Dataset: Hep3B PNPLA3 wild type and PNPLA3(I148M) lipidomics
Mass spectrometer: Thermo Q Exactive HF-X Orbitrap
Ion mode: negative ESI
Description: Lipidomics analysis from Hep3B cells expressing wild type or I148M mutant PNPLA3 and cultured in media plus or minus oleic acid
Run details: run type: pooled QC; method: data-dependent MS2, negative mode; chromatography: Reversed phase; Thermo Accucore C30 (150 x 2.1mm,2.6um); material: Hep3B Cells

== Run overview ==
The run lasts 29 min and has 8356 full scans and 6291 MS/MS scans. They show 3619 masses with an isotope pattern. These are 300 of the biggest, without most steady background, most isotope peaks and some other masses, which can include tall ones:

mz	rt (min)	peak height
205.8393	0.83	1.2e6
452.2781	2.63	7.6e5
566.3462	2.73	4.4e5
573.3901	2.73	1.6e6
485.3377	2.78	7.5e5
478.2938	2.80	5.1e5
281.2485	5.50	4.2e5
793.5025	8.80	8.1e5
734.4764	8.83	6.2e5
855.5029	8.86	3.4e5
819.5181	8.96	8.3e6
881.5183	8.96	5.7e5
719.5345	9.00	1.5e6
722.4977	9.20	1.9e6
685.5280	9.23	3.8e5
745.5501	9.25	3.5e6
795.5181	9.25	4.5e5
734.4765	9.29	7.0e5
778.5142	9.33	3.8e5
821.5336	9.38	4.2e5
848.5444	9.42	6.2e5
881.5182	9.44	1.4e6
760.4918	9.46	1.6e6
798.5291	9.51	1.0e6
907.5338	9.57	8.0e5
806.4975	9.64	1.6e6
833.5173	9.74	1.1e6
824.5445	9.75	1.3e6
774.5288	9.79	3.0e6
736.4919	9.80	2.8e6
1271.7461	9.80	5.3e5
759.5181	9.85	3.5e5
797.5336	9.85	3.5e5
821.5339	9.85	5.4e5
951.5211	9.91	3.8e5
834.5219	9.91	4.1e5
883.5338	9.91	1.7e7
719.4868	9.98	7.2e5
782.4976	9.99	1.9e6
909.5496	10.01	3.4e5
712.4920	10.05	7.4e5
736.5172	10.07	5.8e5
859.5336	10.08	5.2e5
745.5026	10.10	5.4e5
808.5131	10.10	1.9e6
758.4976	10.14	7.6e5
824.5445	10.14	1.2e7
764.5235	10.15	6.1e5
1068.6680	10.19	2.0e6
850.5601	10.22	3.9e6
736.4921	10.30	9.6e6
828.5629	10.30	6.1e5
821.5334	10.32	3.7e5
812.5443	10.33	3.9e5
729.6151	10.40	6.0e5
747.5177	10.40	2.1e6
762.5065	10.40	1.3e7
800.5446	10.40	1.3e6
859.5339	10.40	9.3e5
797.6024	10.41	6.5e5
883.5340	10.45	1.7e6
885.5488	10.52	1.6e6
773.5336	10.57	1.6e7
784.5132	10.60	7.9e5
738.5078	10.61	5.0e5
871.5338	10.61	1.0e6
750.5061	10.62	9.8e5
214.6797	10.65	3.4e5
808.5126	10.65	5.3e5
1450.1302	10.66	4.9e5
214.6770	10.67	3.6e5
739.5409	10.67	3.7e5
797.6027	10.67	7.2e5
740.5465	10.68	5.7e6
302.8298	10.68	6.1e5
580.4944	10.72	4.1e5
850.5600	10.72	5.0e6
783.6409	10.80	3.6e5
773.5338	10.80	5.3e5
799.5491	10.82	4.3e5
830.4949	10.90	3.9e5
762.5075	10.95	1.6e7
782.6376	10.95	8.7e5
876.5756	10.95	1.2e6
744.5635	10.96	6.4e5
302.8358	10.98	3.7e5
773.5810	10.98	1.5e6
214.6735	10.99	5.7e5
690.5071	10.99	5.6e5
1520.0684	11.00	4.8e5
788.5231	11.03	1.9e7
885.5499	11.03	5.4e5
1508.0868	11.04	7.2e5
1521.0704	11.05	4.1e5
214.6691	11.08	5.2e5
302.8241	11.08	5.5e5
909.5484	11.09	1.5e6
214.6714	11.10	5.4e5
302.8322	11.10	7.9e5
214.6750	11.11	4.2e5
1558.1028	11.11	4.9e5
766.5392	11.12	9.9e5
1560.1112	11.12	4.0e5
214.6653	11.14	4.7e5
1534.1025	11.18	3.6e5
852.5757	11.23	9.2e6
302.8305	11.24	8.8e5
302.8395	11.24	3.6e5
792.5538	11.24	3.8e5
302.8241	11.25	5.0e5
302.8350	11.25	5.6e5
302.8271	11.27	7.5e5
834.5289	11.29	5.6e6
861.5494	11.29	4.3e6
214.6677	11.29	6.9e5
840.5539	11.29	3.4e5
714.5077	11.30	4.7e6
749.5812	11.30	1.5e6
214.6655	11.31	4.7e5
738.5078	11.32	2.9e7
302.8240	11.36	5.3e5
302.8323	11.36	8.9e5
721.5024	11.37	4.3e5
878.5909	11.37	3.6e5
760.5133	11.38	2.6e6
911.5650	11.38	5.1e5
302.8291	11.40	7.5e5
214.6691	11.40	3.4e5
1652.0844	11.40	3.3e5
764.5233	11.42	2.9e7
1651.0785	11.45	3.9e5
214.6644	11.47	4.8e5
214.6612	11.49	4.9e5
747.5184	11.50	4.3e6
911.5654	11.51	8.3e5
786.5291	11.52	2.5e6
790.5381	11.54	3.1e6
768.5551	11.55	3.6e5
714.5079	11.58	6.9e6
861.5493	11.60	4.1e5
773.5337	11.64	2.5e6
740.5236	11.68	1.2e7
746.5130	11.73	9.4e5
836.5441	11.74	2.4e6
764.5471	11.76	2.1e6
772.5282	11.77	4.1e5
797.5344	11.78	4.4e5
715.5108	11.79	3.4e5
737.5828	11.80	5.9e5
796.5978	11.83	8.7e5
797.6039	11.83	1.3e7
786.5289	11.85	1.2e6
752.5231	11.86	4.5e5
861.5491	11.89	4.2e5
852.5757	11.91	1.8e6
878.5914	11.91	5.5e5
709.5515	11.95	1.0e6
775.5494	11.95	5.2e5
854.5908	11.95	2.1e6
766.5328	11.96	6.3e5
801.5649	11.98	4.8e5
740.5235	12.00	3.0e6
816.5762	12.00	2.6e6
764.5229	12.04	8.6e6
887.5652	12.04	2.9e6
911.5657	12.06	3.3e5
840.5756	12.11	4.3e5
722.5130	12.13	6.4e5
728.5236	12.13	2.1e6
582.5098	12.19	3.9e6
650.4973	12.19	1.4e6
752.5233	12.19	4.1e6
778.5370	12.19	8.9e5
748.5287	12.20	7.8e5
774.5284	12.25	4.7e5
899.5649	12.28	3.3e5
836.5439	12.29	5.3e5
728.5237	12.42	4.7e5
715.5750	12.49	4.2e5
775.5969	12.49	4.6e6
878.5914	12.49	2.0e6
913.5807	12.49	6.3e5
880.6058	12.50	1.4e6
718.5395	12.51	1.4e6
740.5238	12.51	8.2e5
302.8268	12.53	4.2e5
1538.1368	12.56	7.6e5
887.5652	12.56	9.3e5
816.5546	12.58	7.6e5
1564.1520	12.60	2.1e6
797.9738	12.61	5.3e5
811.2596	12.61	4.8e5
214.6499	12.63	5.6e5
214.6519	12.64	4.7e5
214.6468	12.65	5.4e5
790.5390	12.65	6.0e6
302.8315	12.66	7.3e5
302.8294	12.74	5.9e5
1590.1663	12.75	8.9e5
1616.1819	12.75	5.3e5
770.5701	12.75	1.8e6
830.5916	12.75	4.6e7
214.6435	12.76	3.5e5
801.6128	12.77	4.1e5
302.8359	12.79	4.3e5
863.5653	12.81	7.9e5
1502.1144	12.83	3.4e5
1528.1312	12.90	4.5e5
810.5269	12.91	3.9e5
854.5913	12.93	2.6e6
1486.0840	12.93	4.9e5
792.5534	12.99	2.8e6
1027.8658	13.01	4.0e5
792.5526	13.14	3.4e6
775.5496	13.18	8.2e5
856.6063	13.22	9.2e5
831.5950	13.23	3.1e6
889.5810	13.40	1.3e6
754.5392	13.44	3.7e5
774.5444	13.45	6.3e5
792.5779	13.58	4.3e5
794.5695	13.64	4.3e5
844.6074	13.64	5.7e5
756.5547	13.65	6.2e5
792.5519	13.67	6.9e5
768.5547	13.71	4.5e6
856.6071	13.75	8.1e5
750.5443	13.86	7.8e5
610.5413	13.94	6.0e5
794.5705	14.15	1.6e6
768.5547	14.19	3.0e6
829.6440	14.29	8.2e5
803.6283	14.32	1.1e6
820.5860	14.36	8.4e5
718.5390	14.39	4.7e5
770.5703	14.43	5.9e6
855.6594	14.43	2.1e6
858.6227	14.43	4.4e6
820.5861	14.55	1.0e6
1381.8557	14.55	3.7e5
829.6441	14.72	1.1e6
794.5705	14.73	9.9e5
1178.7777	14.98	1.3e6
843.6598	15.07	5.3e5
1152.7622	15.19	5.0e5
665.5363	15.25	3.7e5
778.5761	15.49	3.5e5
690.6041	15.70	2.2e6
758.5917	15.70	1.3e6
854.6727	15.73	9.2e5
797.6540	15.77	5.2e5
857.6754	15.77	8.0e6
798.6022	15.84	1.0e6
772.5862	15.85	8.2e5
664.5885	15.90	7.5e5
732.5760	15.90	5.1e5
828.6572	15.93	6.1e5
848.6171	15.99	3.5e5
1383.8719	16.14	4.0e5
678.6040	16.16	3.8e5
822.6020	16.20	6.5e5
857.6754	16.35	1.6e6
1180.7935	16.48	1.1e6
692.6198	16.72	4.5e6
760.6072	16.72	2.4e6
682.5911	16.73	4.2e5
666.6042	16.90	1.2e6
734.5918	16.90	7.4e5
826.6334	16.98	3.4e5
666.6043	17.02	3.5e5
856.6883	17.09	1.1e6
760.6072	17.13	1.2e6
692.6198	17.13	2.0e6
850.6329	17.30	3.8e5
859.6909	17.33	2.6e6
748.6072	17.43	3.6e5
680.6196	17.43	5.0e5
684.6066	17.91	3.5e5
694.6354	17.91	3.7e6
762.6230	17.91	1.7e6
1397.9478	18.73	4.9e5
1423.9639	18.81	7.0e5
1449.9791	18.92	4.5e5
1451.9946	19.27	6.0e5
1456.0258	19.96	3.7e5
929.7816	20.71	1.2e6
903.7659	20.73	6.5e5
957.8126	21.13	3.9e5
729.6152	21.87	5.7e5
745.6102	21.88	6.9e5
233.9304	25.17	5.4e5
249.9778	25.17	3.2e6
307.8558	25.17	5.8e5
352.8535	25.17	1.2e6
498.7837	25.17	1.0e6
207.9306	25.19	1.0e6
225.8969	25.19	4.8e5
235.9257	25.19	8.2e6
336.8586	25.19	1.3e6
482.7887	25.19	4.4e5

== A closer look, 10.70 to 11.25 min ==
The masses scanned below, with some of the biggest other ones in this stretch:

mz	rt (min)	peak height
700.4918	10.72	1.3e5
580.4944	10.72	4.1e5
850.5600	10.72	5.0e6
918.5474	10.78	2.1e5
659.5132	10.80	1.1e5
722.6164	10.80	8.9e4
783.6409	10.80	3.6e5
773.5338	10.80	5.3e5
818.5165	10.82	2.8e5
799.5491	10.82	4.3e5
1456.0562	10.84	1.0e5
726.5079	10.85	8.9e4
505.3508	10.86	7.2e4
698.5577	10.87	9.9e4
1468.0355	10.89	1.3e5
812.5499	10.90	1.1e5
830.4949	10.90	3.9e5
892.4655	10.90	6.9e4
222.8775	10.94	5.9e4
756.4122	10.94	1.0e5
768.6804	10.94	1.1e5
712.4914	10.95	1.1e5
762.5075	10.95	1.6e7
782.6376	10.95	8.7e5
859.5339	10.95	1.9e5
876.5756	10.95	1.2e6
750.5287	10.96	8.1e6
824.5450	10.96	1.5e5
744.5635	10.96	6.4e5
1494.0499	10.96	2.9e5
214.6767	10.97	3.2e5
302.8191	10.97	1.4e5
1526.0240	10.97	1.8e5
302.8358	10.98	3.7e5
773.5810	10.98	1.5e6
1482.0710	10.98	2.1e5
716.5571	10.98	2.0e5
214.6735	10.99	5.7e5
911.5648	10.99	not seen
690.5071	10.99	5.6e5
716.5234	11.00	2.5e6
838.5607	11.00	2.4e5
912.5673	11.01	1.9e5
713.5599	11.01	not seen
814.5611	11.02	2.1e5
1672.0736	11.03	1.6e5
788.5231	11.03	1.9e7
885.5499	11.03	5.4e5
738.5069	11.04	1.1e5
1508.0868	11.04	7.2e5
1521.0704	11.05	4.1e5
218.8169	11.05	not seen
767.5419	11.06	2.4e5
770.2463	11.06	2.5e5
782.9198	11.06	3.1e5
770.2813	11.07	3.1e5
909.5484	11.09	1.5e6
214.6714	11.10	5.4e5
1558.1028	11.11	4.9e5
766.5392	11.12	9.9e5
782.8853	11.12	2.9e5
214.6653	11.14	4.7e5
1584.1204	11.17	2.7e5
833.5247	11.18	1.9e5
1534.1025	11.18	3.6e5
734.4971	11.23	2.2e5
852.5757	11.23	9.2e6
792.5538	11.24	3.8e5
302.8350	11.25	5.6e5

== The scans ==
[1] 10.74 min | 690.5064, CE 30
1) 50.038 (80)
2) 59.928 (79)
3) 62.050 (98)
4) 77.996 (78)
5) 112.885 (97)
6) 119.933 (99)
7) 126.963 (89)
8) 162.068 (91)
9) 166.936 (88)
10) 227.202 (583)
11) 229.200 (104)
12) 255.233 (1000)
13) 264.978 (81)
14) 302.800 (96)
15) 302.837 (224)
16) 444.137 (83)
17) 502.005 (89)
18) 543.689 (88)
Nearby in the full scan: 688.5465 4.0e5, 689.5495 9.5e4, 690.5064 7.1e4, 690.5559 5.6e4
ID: Best ion formula, uncertain: C37H73NO8P-.
Peaks: 227.202 C14H27O2- | 255.233 C16H31O2-

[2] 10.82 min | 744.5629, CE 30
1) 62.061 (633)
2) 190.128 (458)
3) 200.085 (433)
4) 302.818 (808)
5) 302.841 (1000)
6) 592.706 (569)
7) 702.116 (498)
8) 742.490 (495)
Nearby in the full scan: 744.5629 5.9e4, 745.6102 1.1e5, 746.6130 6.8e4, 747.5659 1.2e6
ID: Best ion formula, uncertain: C41H78NO10-. This ion alone may not settle the call. Some main peaks are unassigned, so the spectrum may be mixed.

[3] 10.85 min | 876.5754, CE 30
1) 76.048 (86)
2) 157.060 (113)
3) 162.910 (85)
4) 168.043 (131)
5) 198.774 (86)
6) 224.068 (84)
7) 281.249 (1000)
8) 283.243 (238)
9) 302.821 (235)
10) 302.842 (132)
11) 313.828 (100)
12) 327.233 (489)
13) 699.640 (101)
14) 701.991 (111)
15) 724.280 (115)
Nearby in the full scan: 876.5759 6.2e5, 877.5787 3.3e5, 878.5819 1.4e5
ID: Probably PC 40:7, C48H82NO8P, as [M+HCOO]-. This scan alone may not settle the call.
Peaks: 168.043 C4H11NO4P- | 281.249 C18H33O2- | 283.243 C21H31- | 327.233 C22H31O2-

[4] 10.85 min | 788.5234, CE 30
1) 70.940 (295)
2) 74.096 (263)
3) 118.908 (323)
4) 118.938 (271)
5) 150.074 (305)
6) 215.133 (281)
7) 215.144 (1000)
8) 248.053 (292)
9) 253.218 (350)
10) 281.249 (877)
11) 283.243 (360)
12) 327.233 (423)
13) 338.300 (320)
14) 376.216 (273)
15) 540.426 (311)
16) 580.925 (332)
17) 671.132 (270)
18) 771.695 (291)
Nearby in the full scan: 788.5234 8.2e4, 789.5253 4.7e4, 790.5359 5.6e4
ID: Likely formula C45H76NO8P ([M-H]-, ion C45H75NO8P-).

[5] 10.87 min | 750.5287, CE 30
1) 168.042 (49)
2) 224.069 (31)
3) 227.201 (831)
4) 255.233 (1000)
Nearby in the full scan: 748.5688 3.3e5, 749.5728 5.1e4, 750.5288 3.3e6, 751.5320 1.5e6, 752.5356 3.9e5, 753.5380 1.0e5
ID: Ion formula C39H77NO10P-; adduct and structure open. Likely class: Glycerophospholipids.
Peaks: 168.042 C4H11NO4P- | 227.201 C14H27O2- | 255.233 C16H31O2-

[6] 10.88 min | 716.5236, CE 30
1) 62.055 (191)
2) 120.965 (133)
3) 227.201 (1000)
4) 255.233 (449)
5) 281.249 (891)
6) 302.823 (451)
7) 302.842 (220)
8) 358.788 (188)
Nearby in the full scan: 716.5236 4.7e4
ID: Likely formula C39H76NO8P ([M-H]-, ion C39H75NO8P-). Likely class: Glycerophospholipids.
Peaks: 227.201 C14H27O2- | 255.233 C16H31O2- | 281.249 C18H33O2-

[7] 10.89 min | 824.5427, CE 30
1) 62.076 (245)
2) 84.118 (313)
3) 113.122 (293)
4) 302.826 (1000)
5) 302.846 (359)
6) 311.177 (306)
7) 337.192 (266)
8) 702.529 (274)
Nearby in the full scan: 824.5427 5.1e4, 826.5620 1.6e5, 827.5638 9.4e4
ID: Best ion formula, uncertain: C43H80NNaO10P-. This ion alone may not settle the call. Some main peaks are unassigned, so the spectrum may be mixed.

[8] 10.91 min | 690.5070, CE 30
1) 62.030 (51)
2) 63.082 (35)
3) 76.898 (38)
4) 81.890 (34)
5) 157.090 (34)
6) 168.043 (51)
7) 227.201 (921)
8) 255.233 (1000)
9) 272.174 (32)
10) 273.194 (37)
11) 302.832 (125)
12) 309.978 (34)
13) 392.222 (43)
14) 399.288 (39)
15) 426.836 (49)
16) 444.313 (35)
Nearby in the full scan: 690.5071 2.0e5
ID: Tentatively the lipid PE 32:0 (C37H74NO8P, [M-H]-).
Peaks: 168.043 C4H11NO4P- | 227.201 C14H27O2- | 255.233 C16H31O2-

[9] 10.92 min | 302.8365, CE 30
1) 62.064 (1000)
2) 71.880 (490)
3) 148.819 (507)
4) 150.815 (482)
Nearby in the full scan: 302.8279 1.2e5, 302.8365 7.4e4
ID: Likely inorganic or metal-containing ion. The spectrum may be mixed.

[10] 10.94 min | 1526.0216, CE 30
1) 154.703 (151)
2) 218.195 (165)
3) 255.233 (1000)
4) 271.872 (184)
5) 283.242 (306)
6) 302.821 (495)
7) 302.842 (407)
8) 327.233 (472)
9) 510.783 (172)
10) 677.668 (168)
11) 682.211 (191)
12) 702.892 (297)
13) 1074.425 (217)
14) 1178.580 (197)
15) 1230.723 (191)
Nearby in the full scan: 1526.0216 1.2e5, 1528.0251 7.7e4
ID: Ion formula C86H147N2O16P2-; adduct and structure open. This ion alone may not settle the call. Some main peaks are unassigned, so the spectrum may be mixed.

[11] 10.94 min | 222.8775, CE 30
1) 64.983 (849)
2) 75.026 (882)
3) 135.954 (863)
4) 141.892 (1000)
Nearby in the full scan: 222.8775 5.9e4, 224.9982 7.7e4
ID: Likely inorganic or metal-containing ion.

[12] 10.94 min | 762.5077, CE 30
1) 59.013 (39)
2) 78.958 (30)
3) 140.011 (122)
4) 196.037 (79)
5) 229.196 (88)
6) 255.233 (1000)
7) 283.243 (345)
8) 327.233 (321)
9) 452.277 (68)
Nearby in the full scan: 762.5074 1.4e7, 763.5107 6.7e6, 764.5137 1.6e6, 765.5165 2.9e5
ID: Fragments are those of a phosphatidylethanolamine. Mass fits PE 16:0_22:6, C43H74NO8P, as [M-H]-.
Peaks: 140.011 C2H7NO4P- | 196.037 C5H11NO5P- | 229.196 C17H25- | 255.233 C16H31O2- | 283.243 C21H31- | 327.233 C22H31O2- | 452.277 C21H43NO7P-

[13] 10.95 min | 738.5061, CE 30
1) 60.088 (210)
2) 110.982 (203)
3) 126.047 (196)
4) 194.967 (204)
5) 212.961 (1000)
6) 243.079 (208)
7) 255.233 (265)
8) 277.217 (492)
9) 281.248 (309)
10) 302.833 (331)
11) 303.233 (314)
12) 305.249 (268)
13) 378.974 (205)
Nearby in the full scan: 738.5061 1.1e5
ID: Best ion formula, uncertain: C41H73NO8P-. This scan alone may not settle the call.

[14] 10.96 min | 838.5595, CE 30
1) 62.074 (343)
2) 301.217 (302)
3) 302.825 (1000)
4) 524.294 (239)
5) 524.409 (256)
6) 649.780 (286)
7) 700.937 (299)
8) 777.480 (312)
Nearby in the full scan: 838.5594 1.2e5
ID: Best ion formula, uncertain: C46H81NO10P-. Some main peaks are unassigned, so the spectrum may be mixed.

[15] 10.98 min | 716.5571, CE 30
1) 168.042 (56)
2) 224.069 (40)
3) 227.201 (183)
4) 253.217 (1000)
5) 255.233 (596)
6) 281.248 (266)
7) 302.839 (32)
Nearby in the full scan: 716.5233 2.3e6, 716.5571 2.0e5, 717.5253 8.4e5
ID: Formula candidates: C42H74N3O6- 0.17. The spectrum may be mixed.

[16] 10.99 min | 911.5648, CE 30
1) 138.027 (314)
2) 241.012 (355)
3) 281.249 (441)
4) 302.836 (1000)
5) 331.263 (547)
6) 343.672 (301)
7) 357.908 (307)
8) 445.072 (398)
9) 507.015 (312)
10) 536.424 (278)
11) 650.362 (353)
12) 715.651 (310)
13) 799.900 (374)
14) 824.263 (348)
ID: [M-H]- of PI 18:1_22:4, C49H85O13P (rule-based lipid annotation).
Peaks: 241.012 C6H10O8P- | 281.249 C18H33O2- | 331.263 C22H35O2- | 536.424 C36H56O3-•

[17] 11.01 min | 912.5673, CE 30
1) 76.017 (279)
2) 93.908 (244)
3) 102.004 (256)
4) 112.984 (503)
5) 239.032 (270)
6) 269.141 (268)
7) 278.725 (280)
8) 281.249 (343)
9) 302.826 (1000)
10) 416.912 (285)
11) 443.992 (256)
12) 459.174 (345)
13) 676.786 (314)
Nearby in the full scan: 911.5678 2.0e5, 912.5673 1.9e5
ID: Best ion formula, uncertain: C49H84O13P-. The selected precursor is its M+1 isotope peak.

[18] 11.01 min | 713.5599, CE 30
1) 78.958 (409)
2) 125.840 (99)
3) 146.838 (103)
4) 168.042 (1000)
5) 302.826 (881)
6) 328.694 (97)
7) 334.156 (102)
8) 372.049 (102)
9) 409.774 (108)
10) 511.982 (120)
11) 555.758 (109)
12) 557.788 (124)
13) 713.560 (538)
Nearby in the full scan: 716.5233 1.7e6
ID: Probably SM 35:2;O2, C40H79N2O6P, as [M-H]-.

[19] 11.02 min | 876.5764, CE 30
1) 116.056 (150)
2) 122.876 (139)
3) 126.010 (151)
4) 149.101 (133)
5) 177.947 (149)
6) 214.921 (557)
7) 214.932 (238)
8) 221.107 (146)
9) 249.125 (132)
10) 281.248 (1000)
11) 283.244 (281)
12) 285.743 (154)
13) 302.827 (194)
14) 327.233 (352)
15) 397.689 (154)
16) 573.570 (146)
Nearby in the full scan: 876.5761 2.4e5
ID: Probably PC 40:7, C48H82NO8P, as [M+HCOO]-.

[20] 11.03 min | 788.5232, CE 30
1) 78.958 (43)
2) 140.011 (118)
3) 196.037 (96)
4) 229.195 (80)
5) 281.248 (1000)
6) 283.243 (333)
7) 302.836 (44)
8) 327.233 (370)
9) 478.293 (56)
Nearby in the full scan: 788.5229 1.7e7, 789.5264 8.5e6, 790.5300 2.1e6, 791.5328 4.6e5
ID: Level 3: PE 18:1_22:6 | C45H76NO8P | [M-H]-.
Peaks: 140.011 C2H7NO4P- | 196.037 C5H11NO5P- | 229.195 C17H25- | 281.248 C18H33O2- | 283.243 C21H31- | 327.233 C22H31O2- | 478.293 C23H45NO7P-

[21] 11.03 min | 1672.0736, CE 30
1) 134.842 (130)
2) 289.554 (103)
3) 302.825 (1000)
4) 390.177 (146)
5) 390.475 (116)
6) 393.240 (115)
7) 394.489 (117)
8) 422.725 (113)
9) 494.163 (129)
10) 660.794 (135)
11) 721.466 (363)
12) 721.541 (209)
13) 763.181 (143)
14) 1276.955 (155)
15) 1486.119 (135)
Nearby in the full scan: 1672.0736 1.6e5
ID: Best ion formula, uncertain: C86H161O26P2-. This ion alone may not settle the call. Some main peaks are unassigned, so the spectrum may be mixed.

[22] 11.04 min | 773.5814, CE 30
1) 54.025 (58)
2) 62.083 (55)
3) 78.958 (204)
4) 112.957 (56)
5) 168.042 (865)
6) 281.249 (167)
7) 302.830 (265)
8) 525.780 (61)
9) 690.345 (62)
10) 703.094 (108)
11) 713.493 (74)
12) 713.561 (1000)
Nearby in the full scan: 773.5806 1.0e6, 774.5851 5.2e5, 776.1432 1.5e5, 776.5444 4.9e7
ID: Fragments are those of a sphingomyelin. Mass fits SM 36:2;O2, C41H81N2O6P, as [M+HCOO]-.
Peaks: 168.042 C4H11NO4P- | 281.249 C18H33O2- | 713.561 C40H78N2O6P- (C2H4O2 lost)

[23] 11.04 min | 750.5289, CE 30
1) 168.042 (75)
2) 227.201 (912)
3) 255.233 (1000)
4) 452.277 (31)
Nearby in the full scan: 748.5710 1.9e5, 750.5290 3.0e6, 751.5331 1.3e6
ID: Likely formula C38H76NO8P ([M+HCOO]-, ion C39H77NO10P-).
Peaks: 168.042 C4H11NO4P- | 227.201 C14H27O2- | 255.233 C16H31O2-

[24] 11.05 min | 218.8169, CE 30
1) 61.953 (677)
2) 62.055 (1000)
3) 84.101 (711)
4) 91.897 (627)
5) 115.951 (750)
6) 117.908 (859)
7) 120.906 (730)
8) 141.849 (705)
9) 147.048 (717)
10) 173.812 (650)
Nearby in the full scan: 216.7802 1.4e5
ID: Likely inorganic or metal-containing ion.

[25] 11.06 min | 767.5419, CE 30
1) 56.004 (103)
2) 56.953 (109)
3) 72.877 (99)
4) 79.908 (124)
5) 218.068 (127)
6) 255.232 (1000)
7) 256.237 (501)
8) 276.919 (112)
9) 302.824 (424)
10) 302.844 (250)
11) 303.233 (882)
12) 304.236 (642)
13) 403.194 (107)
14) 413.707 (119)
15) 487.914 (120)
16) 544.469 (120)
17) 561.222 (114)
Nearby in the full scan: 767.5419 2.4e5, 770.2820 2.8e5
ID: Ion formula C43H77NO8P-; adduct and structure open. The selected precursor is its M+1 isotope peak.

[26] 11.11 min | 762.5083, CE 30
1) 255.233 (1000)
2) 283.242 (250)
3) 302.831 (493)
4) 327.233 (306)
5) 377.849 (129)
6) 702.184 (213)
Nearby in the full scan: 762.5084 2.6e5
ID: Likely formula C43H74NO8P ([M-H]-, ion C43H73NO8P-). Likely class: Glycerophospholipids.
Peaks: 255.233 C16H31O2- | 283.242 C21H31- | 327.233 C22H31O2-

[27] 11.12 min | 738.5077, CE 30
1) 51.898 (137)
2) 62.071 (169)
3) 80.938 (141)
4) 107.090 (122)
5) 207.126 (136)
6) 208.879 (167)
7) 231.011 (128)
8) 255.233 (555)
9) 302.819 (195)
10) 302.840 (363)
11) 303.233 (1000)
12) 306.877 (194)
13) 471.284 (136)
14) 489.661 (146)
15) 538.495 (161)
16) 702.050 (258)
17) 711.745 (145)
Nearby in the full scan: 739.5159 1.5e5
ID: Lipid PE 36:4 (C41H74NO8P, [M-H]-); chains and positions are not fixed.

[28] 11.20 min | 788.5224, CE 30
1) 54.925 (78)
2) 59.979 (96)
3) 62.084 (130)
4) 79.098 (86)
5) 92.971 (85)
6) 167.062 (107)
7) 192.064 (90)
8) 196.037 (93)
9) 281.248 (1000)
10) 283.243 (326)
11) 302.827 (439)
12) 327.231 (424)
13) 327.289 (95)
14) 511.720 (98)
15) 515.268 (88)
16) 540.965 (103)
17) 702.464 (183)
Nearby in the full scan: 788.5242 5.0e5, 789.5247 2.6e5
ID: PE 18:1_22:6, C45H76NO8P, [M-H]-; phosphatidylethanolamine by its class-specific fragments.
Peaks: 196.037 C5H11NO5P- | 281.248 C18H33O2- | 283.243 C21H31- | 327.231 C15H36O5P- | 702.464 C44H65NO4P-

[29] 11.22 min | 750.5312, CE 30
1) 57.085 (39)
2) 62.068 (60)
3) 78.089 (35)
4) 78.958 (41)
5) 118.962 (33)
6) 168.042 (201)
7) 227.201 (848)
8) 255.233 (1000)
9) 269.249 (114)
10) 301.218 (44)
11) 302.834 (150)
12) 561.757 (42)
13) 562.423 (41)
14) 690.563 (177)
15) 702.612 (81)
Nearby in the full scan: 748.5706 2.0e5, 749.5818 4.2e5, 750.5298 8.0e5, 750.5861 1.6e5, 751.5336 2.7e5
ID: Likely formula C38H76NO8P ([M+HCOO]-, ion C39H77NO10P-). Likely class: Glycerophospholipids.
Peaks: 78.958 O3P- | 168.042 C4H11NO4P- | 227.201 C14H27O2- | 255.233 C16H31O2- | 301.218 C20H29O2- | 562.423 C30H61NO6P- (C9H16O4 lost)

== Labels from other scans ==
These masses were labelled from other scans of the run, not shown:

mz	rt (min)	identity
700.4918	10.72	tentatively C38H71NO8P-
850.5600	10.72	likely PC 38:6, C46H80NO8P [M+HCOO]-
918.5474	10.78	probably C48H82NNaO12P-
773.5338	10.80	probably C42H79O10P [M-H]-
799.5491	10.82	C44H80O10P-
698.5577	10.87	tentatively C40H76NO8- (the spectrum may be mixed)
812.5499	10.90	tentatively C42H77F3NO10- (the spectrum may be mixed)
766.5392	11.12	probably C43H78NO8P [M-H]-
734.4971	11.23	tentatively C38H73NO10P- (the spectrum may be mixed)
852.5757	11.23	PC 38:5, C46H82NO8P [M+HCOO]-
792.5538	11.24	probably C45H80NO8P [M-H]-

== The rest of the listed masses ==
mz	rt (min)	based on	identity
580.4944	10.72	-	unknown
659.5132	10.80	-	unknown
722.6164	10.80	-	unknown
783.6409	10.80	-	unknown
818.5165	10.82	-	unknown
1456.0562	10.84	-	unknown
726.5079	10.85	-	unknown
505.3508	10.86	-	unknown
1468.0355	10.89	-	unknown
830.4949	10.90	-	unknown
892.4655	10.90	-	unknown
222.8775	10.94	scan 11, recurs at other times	probably an inorganic or metal-containing ion (perhaps background, or a peak's tail)
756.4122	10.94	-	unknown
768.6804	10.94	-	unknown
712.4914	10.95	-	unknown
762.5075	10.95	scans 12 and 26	PE 16:0_22:6, C43H74NO8P [M-H]-
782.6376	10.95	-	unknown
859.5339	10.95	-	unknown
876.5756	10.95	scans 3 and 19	likely PC 40:7, C48H82NO8P [M+HCOO]-
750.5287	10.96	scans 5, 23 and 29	probably C38H76NO8P [M+HCOO]-
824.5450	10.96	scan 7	tentatively C43H80NNaO10P- (the spectrum may be mixed)
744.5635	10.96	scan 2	tentatively C41H78NO10- (the spectrum may be mixed)
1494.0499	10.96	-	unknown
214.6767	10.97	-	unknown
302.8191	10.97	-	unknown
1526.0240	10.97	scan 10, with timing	probably [2M-H]- of the molecule that gives 762.5075 (PE 16:0_22:6)
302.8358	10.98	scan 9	probably an inorganic or metal-containing ion
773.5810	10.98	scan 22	SM 36:2;O2, C41H81N2O6P [M+HCOO]-
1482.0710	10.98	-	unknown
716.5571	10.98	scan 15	unknown
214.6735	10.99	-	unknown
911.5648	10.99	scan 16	PI 18:1_22:4, C49H85O13P [M-H]- (not in the survey scan, so doubtful)
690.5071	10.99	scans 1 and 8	tentatively PE 32:0, C37H74NO8P [M-H]-
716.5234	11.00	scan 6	probably C39H76NO8P [M-H]-
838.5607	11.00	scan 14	tentatively C46H81NO10P- (the spectrum may be mixed)
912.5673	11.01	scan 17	perhaps an isotope peak of C49H84O13P-
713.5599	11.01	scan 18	likely SM 35:2;O2, C40H79N2O6P [M-H]- (not in the survey scan, so doubtful)
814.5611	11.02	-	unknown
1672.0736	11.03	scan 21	tentatively C86H161O26P2- (the spectrum may be mixed)
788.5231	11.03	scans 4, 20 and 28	PE 18:1_22:6, C45H76NO8P [M-H]-
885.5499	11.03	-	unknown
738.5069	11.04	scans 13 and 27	likely PE 36:4, C41H74NO8P [M-H]-
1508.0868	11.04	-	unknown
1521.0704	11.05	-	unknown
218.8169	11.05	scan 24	probably an inorganic or metal-containing ion (not in the survey scan, so doubtful)
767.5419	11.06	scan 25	perhaps an isotope peak of C43H77NO8P-
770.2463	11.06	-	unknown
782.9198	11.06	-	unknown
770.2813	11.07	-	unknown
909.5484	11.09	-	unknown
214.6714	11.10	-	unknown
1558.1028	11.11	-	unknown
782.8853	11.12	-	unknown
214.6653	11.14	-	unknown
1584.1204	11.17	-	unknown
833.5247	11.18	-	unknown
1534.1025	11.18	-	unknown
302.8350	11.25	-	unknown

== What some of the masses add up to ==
- At 10.95 min, 2 masses probably come from one molecule, PE 16:0_22:6 (C43H74NO8P): 762.5075 [M-H]- and 1526.0240 [2M-H]-.